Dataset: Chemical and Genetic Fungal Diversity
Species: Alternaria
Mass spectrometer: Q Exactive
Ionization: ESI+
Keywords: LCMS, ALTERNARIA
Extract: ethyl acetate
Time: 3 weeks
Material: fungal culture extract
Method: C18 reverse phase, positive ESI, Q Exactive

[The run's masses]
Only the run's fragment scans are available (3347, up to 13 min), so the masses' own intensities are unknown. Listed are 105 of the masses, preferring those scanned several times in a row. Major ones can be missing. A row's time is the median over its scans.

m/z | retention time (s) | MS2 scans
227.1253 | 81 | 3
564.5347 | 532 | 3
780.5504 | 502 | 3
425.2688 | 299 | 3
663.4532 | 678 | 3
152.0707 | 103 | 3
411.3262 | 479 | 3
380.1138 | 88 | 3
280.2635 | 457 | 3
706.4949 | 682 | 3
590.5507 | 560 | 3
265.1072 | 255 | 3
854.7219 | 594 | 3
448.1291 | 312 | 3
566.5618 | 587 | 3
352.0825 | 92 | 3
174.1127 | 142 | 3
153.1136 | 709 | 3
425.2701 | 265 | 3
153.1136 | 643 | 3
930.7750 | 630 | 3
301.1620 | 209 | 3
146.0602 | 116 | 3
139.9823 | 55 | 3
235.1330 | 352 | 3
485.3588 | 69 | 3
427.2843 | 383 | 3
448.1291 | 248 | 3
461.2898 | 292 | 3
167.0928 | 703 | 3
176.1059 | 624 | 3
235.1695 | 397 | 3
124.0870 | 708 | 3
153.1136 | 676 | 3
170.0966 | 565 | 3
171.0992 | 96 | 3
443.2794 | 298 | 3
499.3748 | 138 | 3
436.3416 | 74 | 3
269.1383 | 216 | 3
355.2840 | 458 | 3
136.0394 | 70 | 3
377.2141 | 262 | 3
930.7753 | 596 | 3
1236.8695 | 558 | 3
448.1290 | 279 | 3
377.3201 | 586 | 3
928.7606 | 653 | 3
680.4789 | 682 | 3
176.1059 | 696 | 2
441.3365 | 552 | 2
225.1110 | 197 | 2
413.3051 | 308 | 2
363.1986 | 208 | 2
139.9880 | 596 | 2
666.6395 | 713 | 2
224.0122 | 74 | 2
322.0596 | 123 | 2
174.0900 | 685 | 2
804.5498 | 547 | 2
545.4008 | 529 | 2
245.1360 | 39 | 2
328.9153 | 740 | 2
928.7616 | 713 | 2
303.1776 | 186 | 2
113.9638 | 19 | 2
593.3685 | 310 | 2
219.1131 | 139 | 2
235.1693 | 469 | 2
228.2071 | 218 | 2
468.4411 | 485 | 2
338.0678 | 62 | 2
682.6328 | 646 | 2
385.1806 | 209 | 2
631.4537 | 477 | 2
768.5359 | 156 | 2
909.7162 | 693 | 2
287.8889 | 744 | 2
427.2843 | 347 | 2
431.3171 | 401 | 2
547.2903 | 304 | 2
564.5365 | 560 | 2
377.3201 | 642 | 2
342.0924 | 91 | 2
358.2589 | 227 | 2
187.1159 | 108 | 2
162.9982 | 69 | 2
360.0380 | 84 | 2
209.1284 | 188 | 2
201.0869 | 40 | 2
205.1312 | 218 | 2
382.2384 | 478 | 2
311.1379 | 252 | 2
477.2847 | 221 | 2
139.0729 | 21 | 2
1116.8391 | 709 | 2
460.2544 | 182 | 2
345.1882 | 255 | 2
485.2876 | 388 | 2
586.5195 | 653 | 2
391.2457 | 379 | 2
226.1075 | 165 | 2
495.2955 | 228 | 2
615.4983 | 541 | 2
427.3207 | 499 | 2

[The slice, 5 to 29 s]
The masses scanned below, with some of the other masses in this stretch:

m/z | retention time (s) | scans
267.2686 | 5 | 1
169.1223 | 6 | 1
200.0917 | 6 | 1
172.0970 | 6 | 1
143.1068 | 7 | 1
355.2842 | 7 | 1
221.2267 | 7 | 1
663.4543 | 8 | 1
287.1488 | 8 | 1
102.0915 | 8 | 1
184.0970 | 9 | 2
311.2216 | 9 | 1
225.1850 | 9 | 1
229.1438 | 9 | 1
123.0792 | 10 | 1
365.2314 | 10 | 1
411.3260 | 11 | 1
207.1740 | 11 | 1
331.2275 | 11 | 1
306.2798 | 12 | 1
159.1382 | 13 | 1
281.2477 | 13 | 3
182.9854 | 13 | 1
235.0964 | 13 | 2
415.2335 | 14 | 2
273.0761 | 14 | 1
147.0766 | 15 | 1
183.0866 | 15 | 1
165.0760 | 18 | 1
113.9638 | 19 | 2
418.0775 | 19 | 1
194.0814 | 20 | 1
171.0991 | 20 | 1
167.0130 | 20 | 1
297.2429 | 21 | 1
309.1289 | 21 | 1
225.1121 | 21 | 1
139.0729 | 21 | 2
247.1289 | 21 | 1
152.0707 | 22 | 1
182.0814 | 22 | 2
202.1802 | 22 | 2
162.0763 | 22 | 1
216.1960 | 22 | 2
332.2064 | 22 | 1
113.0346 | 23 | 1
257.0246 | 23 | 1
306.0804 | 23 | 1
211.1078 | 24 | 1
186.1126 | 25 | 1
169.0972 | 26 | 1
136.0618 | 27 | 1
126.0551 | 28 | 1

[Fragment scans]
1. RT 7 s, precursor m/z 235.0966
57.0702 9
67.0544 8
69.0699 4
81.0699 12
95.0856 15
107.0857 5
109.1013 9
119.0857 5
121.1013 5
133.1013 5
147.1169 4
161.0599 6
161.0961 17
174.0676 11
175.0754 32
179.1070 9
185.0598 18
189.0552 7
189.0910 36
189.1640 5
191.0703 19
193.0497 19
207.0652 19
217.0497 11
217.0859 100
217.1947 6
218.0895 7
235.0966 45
Ion C13H15O4+, likely [M+H]+ of C13H14O4; structure open. Estimated probability 0.81.
Peak formulas, by exact mass: 235.0966: C13H15O4+ precursor | 217.0859: C13H13O3+ | 207.0652: C11H11O4+ | 193.0497: C10H9O4+ | 191.0703: C11H11O3+ | 189.0910: C12H13O2+ | 189.0552: C11H9O3+ | 185.0598: C12H9O2+ | 179.1070: C11H15O2+ | 175.0754: C11H11O2+ | 174.0676: C11H10O2+• | 161.0961: C11H13O+ | 161.0599: C10H9O2+ | 147.1169: C11H15+ | 133.1013: C10H13+ | 119.0857: C9H11+ | 107.0857: C8H11+ | 95.0856: C7H11+ | 81.0699: C6H9+ | 69.0699: C5H9+ | 67.0544: C5H7+ | 57.0702: C4H9+

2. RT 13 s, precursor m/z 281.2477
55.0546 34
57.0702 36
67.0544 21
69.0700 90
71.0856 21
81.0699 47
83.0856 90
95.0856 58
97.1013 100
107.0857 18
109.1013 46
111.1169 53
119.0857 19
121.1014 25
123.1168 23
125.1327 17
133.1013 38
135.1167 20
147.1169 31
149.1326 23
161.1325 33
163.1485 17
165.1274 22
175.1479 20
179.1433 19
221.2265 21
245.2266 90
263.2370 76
The ion is C18H33O2+. Estimated probability 1.00. Class: Fatty Acyls.
Peak formulas, by exact mass: 263.2370: C18H31O+ | 245.2266: C18H29+ | 221.2265: C16H29+ | 179.1433: C12H19O+ | 165.1274: C11H17O+ | 163.1485: C12H19+ | 149.1326: C11H17+ | 147.1169: C11H15+ | 135.1167: C10H15+ | 133.1013: C10H13+ | 125.1327: C9H17+ | 123.1168: C9H15+ | 119.0857: C9H11+ | 111.1169: C8H15+ | 109.1013: C8H13+ | 107.0857: C8H11+ | 97.1013: C7H13+ | 95.0856: C7H11+ | 83.0856: C6H11+ | 81.0699: C6H9+ | 71.0856: C5H11+ | 69.0700: C5H9+ | 67.0544: C5H7+ | 57.0702: C4H9+ | 55.0546: C4H7+

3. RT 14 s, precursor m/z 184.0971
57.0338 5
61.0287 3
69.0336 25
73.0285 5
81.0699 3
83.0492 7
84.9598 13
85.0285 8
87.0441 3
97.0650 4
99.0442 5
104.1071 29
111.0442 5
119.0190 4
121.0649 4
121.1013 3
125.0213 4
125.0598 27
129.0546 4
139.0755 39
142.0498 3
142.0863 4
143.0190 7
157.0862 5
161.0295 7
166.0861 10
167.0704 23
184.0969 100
The ion is C9H14NO3+. Estimated probability 0.99.
Peak formulas, by exact mass: 184.0969: C9H14NO3+ precursor | 167.0704: C9H11O3+ | 166.0861: C9H12NO2+ | 157.0862: C8H13O3+ | 142.0863: C7H12NO2+ | 142.0498: C6H8NO3+ | 139.0755: C8H11O2+ | 129.0546: C6H9O3+ | 125.0598: C7H9O2+ | 121.0649: C8H9O+ | 111.0442: C6H7O2+ | 99.0442: C5H7O2+ | 97.0650: C6H9O+ | 87.0441: C4H7O2+ | 85.0285: C4H5O2+ | 83.0492: C5H7O+ | 81.0699: C6H9+ | 73.0285: C3H5O2+ | 69.0336: C4H5O+ | 61.0287: C2H5O2+ | 57.0338: C3H5O+

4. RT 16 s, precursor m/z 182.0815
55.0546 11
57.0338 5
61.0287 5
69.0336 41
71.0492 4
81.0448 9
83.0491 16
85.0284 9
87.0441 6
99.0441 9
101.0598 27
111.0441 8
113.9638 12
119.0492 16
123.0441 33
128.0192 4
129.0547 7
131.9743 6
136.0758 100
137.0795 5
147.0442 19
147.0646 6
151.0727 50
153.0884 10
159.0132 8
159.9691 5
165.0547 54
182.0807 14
Best structure, with high confidence: Tyrosine, NC(Cc1ccc(O)cc1)C(=O)O (C9H11NO3, [M+H]+). Estimated probability 1.00.
Peak formulas, by exact mass: 182.0807: C9H12NO3+ precursor | 165.0547: C9H9O3+ | 147.0442: C9H7O2+ | 136.0758: C8H10NO+ tyrosine immonium | 129.0547: C6H9O3+ | 123.0441: C7H7O2+ | 119.0492: C8H7O+ | 111.0441: C6H7O2+ | 101.0598: C5H9O2+ | 99.0441: C5H7O2+ | 87.0441: C4H7O2+ | 85.0284: C4H5O2+ | 83.0491: C5H7O+ | 69.0336: C4H5O+ | 61.0287: C2H5O2+ | 57.0338: C3H5O+ | 55.0546: C4H7+
Candidates for C9H11NO3 [M+H]+, with the chance of each: Tyrosine, NC(Cc1ccc(O)cc1)C(=O)O: 1.00 | not listed: 0.00

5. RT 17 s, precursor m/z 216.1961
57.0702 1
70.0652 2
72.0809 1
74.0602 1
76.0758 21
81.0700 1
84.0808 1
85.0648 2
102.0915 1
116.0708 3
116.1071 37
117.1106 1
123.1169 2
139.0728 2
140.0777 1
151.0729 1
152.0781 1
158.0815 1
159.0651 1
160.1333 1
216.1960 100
Ion C12H26NO2+, likely [M+H]+ of C12H25NO2; structure open. Estimated probability 0.97.
Peak formulas, by exact mass: 216.1960: C12H26NO2+ precursor | 123.1169: C9H15+ | 116.1071: C6H14NO+ | 116.0708: C5H10NO2+ | 85.0648: C5H9O+ | 76.0758: C3H10NO+ | 70.0652: C4H8N+

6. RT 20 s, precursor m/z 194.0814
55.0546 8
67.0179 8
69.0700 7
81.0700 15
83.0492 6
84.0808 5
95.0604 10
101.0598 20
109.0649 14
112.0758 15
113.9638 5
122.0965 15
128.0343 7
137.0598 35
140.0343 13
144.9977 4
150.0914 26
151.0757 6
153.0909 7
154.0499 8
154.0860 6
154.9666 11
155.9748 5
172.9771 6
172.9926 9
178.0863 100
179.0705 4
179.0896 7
Tentative composition C10H12NO3+. Estimated probability 0.57.
Peak formulas, by exact mass: 154.0499: C7H8NO3+ | 151.0757: C9H11O2+ | 150.0914: C9H12NO+ | 140.0343: C6H6NO3+ | 137.0598: C8H9O2+ | 128.0343: C5H6NO3+ | 122.0965: C8H12N+ | 112.0758: C6H10NO+ | 109.0649: C7H9O+ | 101.0598: C5H9O2+ | 83.0492: C5H7O+ | 81.0700: C6H9+ | 69.0700: C5H9+ | 67.0179: C4H3O+ | 55.0546: C4H7+

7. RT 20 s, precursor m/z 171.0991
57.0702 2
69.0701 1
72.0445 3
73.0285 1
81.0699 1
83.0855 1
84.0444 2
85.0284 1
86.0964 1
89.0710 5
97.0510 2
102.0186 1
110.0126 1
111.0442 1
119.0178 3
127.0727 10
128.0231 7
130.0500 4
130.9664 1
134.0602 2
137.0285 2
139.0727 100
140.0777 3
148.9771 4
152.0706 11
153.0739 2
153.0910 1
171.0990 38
[M+H]+ of C5H10N6O, probably 2-N-(methoxymethyl)-1,3,5-triazine-2,4,6-triamine, COCNc1nc(N)nc(N)n1. Estimated probability 0.72. Class: Triazines.
Peak formulas, by exact mass: 171.0990: C5H11N6O+ precursor | 89.0710: C3H9N2O+
Candidates for C5H10N6O [M+H]+, with the chance of each: 2-N-(methoxymethyl)-1,3,5-triazine-2,4,6-triamine, COCNc1nc(N)nc(N)n1: 0.72 | not listed: 0.28

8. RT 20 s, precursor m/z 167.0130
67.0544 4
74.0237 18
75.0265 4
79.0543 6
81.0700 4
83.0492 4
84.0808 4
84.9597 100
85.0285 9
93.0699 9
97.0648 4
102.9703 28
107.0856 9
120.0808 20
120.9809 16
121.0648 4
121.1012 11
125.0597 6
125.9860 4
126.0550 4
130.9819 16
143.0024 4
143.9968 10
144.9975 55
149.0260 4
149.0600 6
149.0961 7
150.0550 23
Reads as inorganic or metal-containing ion. A better scan would help confirm this. Estimated probability 0.78.

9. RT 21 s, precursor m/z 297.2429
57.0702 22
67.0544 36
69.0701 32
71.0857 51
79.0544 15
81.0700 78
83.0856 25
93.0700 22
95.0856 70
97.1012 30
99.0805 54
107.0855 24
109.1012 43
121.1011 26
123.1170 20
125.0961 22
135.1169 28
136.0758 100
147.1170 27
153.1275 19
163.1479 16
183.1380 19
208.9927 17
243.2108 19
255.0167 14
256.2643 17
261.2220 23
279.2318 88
The ion is C18H33O3+. Estimated probability 1.00.
Peak formulas, by exact mass: 279.2318: C18H31O2+ | 261.2220: C18H29O+ | 243.2108: C18H27+ | 183.1380: C11H19O2+ | 163.1479: C12H19+ | 153.1275: C10H17O+ | 147.1170: C11H15+ | 135.1169: C10H15+ | 125.0961: C8H13O+ | 123.1170: C9H15+ | 109.1012: C8H13+ | 107.0855: C8H11+ | 99.0805: C6H11O+ | 97.1012: C7H13+ | 95.0856: C7H11+ | 93.0700: C7H9+ | 83.0856: C6H11+ | 81.0700: C6H9+ | 79.0544: C6H7+ | 71.0857: C5H11+ | 69.0701: C5H9+ | 67.0544: C5H7+ | 57.0702: C4H9+

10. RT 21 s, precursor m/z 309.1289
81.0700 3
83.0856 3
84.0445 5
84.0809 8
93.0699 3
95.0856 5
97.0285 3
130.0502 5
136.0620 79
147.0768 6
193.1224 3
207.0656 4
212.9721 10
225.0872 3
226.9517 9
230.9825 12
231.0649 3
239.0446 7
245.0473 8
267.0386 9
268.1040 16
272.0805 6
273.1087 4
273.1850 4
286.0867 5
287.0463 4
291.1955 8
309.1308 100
Tentative composition C11H21N2O8+. A better scan would help confirm this.

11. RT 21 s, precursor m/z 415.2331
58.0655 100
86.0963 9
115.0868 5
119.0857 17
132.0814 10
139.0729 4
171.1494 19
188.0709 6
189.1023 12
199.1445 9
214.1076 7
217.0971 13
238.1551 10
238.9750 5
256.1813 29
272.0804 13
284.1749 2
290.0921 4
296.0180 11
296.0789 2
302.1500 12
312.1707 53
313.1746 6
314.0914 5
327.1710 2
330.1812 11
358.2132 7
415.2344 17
Tentative: Tentoxin (C22H30N4O4, [M+H]+), CC(C)CC1NC(=O)C(C)N(C)C(=O)CNC(=O)C(=Cc2ccccc2)N(C)C1=O, or a close isomer. (Organic acids and derivatives / Carboxylic acids and derivatives).
Peak formulas, by exact mass: 415.2344: C22H31N4O4+ precursor | 358.2132: C20H28N3O3+ | 330.1812: C18H24N3O3+ | 327.1710: C19H23N2O3+ | 312.1707: C18H22N3O2+ | 302.1500: C16H20N3O3+ | 284.1749: C17H22N3O+ | 256.1813: C16H22N3+ | 238.1551: C12H20N3O2+ | 217.0971: C12H13N2O2+ | 199.1445: C10H19N2O2+ | 189.1023: C11H13N2O+ | 188.0709: C11H10NO2+ | 171.1494: C9H19N2O+ | 132.0814: C9H10N+ | 115.0868: C5H11N2O+ | 86.0963: C5H12N+ | 58.0655: C3H8N+

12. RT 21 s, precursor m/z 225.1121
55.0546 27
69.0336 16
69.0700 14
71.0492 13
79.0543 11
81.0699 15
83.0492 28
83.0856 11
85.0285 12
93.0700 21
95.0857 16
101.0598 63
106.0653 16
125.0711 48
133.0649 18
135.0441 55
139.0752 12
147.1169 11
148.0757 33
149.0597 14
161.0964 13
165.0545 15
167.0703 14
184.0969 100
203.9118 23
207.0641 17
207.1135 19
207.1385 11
The ion is C12H17O4+. Estimated probability 0.94.
Peak formulas, by exact mass: 167.0703: C9H11O3+ | 165.0545: C9H9O3+ | 161.0964: C11H13O+ | 149.0597: C9H9O2+ | 147.1169: C11H15+ | 139.0752: C8H11O2+ | 135.0441: C8H7O2+ | 133.0649: C9H9O+ | 101.0598: C5H9O2+ | 95.0857: C7H11+ | 93.0700: C7H9+ | 85.0285: C4H5O2+ | 83.0856: C6H11+ | 83.0492: C5H7O+ | 81.0699: C6H9+ | 79.0543: C6H7+ | 71.0492: C4H7O+ | 69.0700: C5H9+ | 69.0336: C4H5O+ | 55.0546: C4H7+
Candidates for C12H16O4 [M+H]+, with the chance of each: [5-(hydroxymethyl)-2-phenyl-1,3-dioxan-5-yl]methanol, OCC1(CO)COC(c2ccccc2)OC1: 0.07 | C=C(C)C(=O)OC1CCC2(C)CC1OC2=O: 0.05 | C=C(C)C(=O)OC1CCC2CC1(C)OC2=O: 0.05 | (3-oxo-2-oxabicyclo[3.3.1]nonan-8-yl) 2-methylprop-2-enoate, C=C(C)C(=O)OC1CCC2CC(=O)OC1C2: 0.03 | not listed: 0.80

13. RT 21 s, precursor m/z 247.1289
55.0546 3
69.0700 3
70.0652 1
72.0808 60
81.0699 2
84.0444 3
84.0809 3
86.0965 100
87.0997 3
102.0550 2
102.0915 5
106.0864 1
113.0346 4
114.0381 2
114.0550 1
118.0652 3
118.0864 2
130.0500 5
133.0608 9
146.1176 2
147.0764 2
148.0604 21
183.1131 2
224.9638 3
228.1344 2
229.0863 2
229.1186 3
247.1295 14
Likely Val-Glu, CC(C)C(N)C(=O)NC(CCC(=O)O)C(=O)O or a close isomer (C10H18N2O5, [M+H]+). Estimated probability 0.71. Class: Carboxylic acids and derivatives.
Peak formulas, by exact mass: 247.1295: C10H19N2O5+ precursor | 148.0604: C5H10NO4+ | 133.0608: C4H9N2O3+ | 130.0500: C5H8NO3+ | 102.0915: C5H12NO+ | 86.0965: C5H12N+ | 72.0808: C4H10N+

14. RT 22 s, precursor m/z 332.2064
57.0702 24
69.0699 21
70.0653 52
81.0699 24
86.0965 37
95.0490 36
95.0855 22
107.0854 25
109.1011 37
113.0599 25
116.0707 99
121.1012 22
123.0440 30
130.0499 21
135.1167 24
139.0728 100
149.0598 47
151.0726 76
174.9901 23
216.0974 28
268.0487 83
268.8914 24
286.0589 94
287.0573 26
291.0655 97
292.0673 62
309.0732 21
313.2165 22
Tentative composition C16H30NO6+. A better scan would help confirm this.

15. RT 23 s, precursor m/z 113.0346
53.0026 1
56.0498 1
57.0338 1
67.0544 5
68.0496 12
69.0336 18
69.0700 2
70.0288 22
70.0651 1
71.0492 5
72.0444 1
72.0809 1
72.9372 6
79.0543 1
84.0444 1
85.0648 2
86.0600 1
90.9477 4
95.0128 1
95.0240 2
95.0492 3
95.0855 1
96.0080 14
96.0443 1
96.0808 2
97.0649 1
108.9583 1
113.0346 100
[M+H]+ of C4H4N2O2, probably Uracil, O=c1cc[nH]c(=O)[nH]1.

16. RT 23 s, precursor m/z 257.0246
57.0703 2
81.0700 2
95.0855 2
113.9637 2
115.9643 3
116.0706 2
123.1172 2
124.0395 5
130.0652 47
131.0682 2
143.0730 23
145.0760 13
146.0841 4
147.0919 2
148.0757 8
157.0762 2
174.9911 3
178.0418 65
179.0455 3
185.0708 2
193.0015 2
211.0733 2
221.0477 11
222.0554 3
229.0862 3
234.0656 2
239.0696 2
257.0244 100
Tentative composition C11H11Cl2N2O+. Estimated probability 0.84.
Peak formulas, by exact mass: 257.0244: C11H11Cl2N2O+ precursor | 221.0477: C11H10ClN2O+ | 178.0418: C10H9ClN+ | 148.0757: C9H10NO+ | 145.0760: C9H9N2+ | 143.0730: C10H9N+• | 130.0652: C9H8N+

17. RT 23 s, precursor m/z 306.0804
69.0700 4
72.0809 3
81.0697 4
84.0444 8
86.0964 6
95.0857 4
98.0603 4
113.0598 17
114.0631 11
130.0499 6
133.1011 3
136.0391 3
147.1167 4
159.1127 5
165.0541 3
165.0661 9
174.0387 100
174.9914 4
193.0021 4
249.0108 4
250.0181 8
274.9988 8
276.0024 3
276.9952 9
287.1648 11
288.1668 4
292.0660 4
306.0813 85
[M+Na]+ of C10H13N5O5; a weak lead is Guanosine, Nc1nc2c(ncn2C2OC(CO)C(O)C2O)c(=O)[nH]1 or something close to it. Estimated probability 0.69.
Peak formulas, by exact mass: 306.0813: C10H13N5NaO5+ precursor | 250.0181: C6H5N5NaO5+ | 174.0387: C5H5N5NaO+ | 165.0661: C8H9N2O2+ | 130.0499: C5H8NO3+ | 113.0598: C6H9O2+ | 98.0603: C5H8NO+ | 95.0857: C7H11+ | 84.0444: C4H6NO+ | 81.0697: C6H9+
Candidates for C10H13N5O5 [M+Na]+, with the chance of each: Guanosine, Nc1nc2c(ncn2C2OC(CO)C(O)C2O)c(=O)[nH]1: 0.35 | not listed: 0.65

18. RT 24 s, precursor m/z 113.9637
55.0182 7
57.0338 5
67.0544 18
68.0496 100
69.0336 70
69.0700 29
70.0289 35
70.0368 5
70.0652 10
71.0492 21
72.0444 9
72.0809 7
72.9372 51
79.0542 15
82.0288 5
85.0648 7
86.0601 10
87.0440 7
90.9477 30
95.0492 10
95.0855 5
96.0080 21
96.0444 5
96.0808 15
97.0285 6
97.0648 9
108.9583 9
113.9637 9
Formula: undetermined. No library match.

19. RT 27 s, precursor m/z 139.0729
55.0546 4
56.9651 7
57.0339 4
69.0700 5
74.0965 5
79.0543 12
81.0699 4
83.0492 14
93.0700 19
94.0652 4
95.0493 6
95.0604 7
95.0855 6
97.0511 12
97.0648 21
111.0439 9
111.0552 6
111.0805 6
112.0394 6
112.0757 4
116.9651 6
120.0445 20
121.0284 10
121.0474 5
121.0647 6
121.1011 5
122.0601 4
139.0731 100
Tentative composition C4H7N6+. A better scan would help confirm this.

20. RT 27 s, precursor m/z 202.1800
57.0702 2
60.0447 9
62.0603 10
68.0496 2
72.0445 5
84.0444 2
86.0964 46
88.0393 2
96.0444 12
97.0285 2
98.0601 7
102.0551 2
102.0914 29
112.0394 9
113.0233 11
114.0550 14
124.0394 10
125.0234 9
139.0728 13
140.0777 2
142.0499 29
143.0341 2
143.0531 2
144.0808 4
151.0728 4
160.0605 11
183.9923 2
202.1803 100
Tentative composition C11H24NO2+.

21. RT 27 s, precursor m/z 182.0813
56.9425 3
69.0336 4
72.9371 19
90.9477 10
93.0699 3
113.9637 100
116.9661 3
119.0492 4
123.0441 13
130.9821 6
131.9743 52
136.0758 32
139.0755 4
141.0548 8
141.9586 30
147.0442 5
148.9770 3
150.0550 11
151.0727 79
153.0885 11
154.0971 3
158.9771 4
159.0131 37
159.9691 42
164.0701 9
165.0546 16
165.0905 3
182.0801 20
Ion C9H12NO3+, likely [M+H]+ of C9H11NO3; structure open. Some main peaks are unassigned, so the spectrum may be mixed.

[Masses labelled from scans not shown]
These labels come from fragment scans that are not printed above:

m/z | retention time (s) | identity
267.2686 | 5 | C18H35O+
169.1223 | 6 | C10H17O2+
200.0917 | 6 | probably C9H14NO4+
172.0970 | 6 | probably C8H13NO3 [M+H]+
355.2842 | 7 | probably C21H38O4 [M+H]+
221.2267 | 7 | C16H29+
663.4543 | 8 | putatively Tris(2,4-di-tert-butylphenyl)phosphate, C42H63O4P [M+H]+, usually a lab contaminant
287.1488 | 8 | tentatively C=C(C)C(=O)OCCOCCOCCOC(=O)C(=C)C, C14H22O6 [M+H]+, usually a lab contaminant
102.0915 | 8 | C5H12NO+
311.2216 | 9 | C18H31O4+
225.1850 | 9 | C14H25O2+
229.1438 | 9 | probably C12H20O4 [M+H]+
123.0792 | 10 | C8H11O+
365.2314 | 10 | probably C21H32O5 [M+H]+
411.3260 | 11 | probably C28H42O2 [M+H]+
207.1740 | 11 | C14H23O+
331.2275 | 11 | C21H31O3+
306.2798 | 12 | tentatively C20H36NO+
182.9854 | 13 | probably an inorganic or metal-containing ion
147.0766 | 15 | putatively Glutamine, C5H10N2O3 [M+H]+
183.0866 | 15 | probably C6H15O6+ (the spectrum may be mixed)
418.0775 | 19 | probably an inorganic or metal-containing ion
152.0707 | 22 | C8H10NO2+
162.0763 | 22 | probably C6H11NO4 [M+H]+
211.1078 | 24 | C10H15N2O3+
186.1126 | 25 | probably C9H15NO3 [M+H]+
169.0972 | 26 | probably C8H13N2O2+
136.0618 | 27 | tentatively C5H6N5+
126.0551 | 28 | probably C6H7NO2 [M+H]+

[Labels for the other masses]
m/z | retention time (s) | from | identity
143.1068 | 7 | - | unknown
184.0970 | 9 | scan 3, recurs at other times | C9H14NO3+ (perhaps background, or a peak's tail)
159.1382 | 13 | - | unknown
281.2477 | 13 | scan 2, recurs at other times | C18H33O2+ (perhaps background, or a peak's tail)
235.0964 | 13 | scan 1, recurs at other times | probably C13H14O4 [M+H]+ (perhaps background, or a peak's tail)
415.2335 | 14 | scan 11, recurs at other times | tentatively Tentoxin or an isomer, C22H30N4O4 [M+H]+ (perhaps background, or a peak's tail)
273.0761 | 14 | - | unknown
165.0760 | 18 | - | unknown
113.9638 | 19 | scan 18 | unknown
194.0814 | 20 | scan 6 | tentatively C10H12NO3+
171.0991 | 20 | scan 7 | likely 2-N-(methoxymethyl)-1,3,5-triazine-2,4,6-triamine, C5H10N6O [M+H]+
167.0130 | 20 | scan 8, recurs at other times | probably an inorganic or metal-containing ion (perhaps background, or a peak's tail)
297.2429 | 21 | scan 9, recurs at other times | C18H33O3+ (perhaps background, or a peak's tail)
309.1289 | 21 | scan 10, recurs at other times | tentatively C11H21N2O8+ (perhaps background, or a peak's tail)
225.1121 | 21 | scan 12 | C12H17O4+
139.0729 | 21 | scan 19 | tentatively C4H7N6+
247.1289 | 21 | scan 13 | likely Val-Glu or an isomer, C10H18N2O5 [M+H]+
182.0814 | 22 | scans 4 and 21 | Tyrosine, C9H11NO3 [M+H]+
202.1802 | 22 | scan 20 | tentatively C11H24NO2+
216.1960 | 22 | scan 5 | probably C12H25NO2 [M+H]+
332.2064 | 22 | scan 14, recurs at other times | tentatively C16H30NO6+ (perhaps background, or a peak's tail)
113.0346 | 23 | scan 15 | likely Uracil, C4H4N2O2 [M+H]+
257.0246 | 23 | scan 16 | tentatively C11H11Cl2N2O+
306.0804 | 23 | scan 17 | tentatively Guanosine or an isomer, C10H13N5O5 [M+Na]+